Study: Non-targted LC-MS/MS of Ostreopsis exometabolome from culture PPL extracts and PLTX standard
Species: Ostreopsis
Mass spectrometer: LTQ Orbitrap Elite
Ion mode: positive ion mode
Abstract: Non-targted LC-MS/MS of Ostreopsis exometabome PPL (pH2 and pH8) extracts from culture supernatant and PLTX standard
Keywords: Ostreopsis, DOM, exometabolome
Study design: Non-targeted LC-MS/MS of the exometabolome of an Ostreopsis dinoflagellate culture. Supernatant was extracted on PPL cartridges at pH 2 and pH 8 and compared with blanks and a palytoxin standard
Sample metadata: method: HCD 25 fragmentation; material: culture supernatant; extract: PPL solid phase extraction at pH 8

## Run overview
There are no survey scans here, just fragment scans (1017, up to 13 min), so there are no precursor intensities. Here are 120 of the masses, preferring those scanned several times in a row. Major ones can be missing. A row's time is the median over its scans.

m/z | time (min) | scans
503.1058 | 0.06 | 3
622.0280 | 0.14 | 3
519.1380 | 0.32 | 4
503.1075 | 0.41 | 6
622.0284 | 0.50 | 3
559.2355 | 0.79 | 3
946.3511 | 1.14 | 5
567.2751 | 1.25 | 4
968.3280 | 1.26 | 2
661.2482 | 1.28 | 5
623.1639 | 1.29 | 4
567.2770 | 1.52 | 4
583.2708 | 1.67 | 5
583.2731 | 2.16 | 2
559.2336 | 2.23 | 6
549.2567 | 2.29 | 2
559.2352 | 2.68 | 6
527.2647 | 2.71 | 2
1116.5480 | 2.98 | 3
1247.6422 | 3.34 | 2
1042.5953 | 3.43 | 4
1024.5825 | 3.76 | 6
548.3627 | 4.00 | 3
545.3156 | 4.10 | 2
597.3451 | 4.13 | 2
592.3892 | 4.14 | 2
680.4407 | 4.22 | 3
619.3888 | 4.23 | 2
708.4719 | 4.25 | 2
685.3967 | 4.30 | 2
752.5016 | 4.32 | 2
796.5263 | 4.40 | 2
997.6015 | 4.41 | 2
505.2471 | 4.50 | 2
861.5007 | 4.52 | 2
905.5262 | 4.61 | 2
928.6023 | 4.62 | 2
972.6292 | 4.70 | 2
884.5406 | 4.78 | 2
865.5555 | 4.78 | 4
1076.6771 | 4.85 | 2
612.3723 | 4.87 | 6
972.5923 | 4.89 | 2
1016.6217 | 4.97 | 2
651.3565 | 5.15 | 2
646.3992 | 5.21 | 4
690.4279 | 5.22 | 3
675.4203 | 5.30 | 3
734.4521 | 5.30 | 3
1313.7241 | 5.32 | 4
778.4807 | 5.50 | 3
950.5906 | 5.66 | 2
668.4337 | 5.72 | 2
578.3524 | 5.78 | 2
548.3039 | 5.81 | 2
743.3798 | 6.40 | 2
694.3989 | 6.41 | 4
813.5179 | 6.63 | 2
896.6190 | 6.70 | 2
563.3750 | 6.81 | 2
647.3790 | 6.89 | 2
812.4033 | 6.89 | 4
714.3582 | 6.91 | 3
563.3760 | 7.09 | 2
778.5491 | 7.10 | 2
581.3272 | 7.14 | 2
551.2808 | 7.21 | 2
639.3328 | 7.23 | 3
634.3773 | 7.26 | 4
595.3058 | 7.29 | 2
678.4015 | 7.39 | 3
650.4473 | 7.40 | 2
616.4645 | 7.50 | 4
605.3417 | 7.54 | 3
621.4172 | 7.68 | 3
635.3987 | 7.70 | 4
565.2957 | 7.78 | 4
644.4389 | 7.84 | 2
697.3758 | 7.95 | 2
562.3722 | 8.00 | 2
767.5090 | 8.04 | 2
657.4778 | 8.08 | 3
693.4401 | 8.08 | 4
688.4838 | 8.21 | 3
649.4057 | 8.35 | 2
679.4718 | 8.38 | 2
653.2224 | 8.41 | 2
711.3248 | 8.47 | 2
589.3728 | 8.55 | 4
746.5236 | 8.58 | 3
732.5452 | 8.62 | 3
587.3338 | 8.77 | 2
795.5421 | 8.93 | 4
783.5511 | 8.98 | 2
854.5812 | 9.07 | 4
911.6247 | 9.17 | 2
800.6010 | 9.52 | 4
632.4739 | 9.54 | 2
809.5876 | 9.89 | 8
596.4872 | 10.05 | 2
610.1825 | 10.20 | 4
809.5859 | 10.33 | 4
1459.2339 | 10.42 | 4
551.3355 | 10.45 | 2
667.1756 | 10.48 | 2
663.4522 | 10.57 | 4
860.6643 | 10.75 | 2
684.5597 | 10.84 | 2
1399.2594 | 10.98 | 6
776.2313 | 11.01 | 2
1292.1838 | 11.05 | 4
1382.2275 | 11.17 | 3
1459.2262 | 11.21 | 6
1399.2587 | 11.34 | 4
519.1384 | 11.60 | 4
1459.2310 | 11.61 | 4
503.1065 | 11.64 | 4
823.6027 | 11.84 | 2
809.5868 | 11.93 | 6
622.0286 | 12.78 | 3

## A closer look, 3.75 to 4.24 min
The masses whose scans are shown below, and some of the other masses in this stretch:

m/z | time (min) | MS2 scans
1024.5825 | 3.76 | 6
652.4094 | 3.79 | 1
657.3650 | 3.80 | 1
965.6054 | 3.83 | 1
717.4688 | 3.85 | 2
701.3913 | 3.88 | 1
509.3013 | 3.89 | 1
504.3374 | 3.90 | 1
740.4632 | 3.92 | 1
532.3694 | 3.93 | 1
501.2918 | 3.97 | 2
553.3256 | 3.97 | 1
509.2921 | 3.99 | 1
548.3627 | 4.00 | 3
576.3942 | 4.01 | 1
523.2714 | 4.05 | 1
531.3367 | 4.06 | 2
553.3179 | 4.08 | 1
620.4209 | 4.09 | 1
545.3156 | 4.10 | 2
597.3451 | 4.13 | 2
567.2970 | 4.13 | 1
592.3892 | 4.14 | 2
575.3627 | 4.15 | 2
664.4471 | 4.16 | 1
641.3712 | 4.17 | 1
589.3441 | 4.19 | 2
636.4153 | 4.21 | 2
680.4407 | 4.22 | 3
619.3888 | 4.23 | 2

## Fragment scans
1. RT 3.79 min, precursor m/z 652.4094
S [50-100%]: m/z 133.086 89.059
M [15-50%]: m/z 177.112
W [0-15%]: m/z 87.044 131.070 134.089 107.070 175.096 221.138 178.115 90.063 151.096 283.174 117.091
Fragments: 177.112 C8H17O4+, 89.059 C4H9O2+. Formula C28H58O15, ion [M+NH4]+. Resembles HO-PEG14-OH (OCCOCCOCCOCCOCCOCCOCCOCCOCCOCCOCCOCCOCCOCCO) but not peak for peak; possibly an isomer.

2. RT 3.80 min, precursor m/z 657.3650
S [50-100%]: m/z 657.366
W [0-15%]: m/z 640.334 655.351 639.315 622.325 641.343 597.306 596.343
Appears at about the same time as scan 1, and together they fit one molecule, C28H58O15, as [M+NH4]+ there and [M+Na]+ here. That would make the ion C28H58NaO15+.

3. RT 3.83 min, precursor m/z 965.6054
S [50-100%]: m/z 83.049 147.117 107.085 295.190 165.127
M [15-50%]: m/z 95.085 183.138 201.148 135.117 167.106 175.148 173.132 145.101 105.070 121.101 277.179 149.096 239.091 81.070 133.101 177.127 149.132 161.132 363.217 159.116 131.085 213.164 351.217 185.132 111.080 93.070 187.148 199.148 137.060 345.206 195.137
By mass alone: 165.127 C11H17O+, 147.117 C11H15+, 135.117 C10H15+, 107.085 C8H11+, 95.085 C7H11+. No formula scored well. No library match.

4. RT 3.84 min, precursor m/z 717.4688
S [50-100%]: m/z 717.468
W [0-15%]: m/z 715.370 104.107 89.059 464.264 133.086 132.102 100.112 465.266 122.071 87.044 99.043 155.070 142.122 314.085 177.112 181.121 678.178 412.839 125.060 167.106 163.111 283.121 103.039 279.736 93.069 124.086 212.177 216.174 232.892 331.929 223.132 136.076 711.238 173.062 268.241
By mass alone: 122.071 C6H8N3+, 104.107 C5H14NO+, 100.112 C6H14N+, 89.059 C4H9O2+, 87.044 C4H7O2+. Commonly read as 104.107 (choline), 89.059 (polyethylene glycol unit), though other structures fit. No formula scored well. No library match.

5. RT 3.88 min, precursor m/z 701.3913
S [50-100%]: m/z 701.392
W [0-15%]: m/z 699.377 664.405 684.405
Ion formula C30H62NaO16+; adduct and structure open. This ion alone may not settle the call.

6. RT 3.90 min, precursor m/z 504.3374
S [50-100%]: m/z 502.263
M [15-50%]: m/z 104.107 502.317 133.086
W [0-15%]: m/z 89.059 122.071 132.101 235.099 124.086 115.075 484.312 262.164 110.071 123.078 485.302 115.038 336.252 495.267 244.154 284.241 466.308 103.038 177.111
Best ion formula, uncertain: C22H50NO11+. The call may need more than this one scan.

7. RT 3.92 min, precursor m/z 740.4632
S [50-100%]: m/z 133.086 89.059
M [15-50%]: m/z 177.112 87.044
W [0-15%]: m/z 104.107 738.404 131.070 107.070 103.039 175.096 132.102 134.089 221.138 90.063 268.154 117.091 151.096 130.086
[M+NH4]+ of C32H66O17, probably HO-PEG16-OH, OCCOCCOCCOCCOCCOCCOCCOCCOCCOCCOCCOCCOCCOCCOCCOCCO. (p = 0.82). Likely class: Organooxygen compounds.
Chance of each structure for C32H66O17 [M+NH4]+: HO-PEG16-OH, OCCOCCOCCOCCOCCOCCOCCOCCOCCOCCOCCOCCOCCOCCOCCOCCO: 82%; not listed: 18%

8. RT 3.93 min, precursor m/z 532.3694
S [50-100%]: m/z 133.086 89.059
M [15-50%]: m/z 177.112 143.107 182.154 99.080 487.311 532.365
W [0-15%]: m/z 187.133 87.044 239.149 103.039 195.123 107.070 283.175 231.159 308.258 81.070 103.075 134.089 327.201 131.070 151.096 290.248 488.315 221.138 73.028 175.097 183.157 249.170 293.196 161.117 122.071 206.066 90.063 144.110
Neutral losses: C2H7N to 487.311. By mass alone: 143.107 C8H15O2+, 103.039 C4H7O3+, 99.080 C6H11O+, 89.059 C4H9O2+, 87.044 C4H7O2+. Commonly read as 89.059 (polyethylene glycol unit), though other structures fit. No formula scored well. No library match.

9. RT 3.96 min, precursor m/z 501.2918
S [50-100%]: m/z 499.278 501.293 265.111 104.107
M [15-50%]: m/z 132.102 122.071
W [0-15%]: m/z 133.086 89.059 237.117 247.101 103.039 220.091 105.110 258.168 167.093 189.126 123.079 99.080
By mass alone: 132.102 C6H14NO2+, 122.071 C6H8N3+, 104.107 C5H14NO+, 103.039 C4H7O3+, 89.059 C4H9O2+. Commonly read as 104.107 (choline), though other structures fit. No formula scored well. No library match.

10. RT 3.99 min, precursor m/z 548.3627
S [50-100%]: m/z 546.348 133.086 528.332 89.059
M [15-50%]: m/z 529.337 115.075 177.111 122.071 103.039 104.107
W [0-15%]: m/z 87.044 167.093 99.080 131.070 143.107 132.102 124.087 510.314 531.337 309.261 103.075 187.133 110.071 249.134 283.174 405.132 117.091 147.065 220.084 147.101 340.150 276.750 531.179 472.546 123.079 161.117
Fragments: 177.111 C8H17O4+, 115.075 C6H11O2+, 103.039 C4H7O3+, 89.059 C4H9O2+. Likely formula C24H50O12 ([M+NH4]+, ion C24H54NO12+). (p = 0.96) Likely class: Organooxygen compounds.

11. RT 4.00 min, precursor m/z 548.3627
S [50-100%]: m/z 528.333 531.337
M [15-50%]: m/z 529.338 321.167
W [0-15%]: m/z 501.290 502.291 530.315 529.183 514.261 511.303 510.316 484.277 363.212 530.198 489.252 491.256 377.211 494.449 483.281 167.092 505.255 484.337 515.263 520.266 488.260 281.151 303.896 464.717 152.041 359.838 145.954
Neutral losses: NH3 to 531.337. Ion formula C24H54NO12+; adduct and structure open. A better scan would help confirm this.

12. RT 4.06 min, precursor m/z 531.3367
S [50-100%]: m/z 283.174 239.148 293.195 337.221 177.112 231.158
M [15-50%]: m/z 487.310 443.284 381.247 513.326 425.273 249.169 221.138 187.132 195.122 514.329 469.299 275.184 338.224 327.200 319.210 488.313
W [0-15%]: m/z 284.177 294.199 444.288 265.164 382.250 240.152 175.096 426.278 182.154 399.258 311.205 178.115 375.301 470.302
Comes out with scan 10, and together they fit one molecule, C24H50O12, as [M+NH4]+ there and [M+H]+ here. So this ion is probably C24H51O12+.

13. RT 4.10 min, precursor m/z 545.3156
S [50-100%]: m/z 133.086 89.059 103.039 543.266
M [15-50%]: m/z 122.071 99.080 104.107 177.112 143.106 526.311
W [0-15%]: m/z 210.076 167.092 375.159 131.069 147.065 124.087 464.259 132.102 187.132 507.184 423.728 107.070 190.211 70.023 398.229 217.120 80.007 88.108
Best ion formula, uncertain: C24H49O13+. (p = 0.62).
Chance of each structure for C24H48O13 [M+H]+: O=CCOCCOCCOCCOCCOCCOCCOCCOCCOCCOCCOCCO: 14%; COCCOCCOCCOCCOCCOCCOCCOCCOCCOCCOCCC(=O)O: 6%; COC(=O)CCOCCOCCOCCOCCOCCOCCOCCOCCOCCOCCO: 4%; not listed: 76%

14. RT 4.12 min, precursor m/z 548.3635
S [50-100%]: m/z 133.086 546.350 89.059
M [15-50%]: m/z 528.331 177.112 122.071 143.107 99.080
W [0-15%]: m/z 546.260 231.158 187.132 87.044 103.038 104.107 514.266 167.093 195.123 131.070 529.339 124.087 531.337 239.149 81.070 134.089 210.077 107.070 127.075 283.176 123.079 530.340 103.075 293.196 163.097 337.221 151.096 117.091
Likely formula C24H50O12 ([M+NH4]+, ion C24H54NO12+). (p = 0.96) Likely class: Organooxygen compounds.

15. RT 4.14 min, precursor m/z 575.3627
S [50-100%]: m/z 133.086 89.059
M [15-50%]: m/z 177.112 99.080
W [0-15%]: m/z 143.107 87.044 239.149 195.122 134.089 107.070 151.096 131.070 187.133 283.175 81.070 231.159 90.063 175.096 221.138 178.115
Best ion formula, uncertain: C26H55O13+. (p = 0.81) Likely class: Organooxygen compounds.

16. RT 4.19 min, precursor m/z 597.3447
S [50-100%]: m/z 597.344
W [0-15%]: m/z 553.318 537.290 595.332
Best ion formula, uncertain: C26H54NaO13+. This ion alone may not settle the call.

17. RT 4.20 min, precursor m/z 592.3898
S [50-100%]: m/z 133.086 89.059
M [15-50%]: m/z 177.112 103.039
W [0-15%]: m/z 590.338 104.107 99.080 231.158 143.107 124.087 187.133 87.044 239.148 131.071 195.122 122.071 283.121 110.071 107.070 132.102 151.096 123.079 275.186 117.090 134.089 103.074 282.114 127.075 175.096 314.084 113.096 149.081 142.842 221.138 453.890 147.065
Likely formula C26H54O13 ([M+NH4]+, ion C26H58NO13+). (p = 0.75).
Chance of each structure for C26H54O13 [M+NH4]+: OCCOCCOCCOCCOCCOCCCCOCCOCCOCCOCCOCCOCCO: 38%; not listed: 62%

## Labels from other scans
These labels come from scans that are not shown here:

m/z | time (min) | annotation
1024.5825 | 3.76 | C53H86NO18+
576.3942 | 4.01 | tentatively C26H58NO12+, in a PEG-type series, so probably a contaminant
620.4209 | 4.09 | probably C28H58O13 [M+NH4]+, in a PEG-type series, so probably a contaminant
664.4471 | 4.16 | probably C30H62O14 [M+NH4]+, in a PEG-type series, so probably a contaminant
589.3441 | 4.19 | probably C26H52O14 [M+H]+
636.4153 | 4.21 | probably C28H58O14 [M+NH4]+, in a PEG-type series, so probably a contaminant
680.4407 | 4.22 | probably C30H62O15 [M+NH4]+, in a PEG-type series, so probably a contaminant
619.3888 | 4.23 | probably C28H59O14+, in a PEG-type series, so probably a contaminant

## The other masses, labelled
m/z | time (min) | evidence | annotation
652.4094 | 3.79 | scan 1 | tentatively HO-PEG14-OH or an isomer, C28H58O15 [M+NH4]+, usually a lab contaminant
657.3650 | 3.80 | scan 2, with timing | probably [M+Na]+ of the molecule that gives 652.4094 (tentatively HO-PEG14-OH or an isomer), usually a lab contaminant
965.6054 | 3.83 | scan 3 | no label
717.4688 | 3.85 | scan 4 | no label
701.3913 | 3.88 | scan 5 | probably C30H62NaO16+, in a PEG-type series, so probably a contaminant
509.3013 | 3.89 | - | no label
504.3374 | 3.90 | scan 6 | tentatively C22H50NO11+, in a PEG-type series, so probably a contaminant
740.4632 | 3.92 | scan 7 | likely HO-PEG16-OH, C32H66O17 [M+NH4]+, usually a lab contaminant
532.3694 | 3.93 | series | probably an ethoxylated polymer, one of a series with steps of C2H4O
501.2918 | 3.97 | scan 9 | no label
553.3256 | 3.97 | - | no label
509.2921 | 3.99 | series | probably an ethoxylated polymer, one of a series with steps of C2H4O
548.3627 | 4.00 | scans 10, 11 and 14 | probably C24H50O12 [M+NH4]+, in a PEG-type series, so probably a contaminant
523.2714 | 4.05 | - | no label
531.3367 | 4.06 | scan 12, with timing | probably [M+H]+ of the molecule that gives 548.3627 (C24H50O12), in a PEG-type series, so probably a contaminant
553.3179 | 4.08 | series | probably an ethoxylated polymer, one of a series with steps of C2H4O
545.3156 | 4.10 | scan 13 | tentatively C24H49O13+
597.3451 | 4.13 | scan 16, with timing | probably [M+Na]+ of the molecule that gives 592.3892 (C26H54O13), in a PEG-type series, so probably a contaminant
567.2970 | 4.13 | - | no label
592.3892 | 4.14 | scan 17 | probably C26H54O13 [M+NH4]+, in a PEG-type series, so probably a contaminant
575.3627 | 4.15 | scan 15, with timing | probably [M+H]+ of the molecule that gives 592.3892 (C26H54O13), in a PEG-type series, so probably a contaminant
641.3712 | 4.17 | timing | probably [M+Na]+ of the molecule that gives 636.4153 (C28H58O14), in a PEG-type series, so probably a contaminant

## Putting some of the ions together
- At 3.79 min, 2 masses probably come from one molecule, tentatively HO-PEG14-OH or an isomer (C28H58O15), usually a lab contaminant: 652.4094 [M+NH4]+ and 657.3650 [M+Na]+.
- At 4.00 min, 2 masses probably come from one molecule, C24H50O12, in a PEG-type series, so probably a contaminant: 548.3627 [M+NH4]+ and 531.3367 [M+H]+.
- At 4.14 min, 3 masses probably come from one molecule, C26H54O13, in a PEG-type series, so probably a contaminant: 592.3892 [M+NH4]+, 575.3627 [M+H]+ and 597.3451 [M+Na]+.
- At 4.21 min, 2 masses probably come from one molecule, C28H58O14, in a PEG-type series, so probably a contaminant: 636.4153 [M+NH4]+ and 641.3712 [M+Na]+.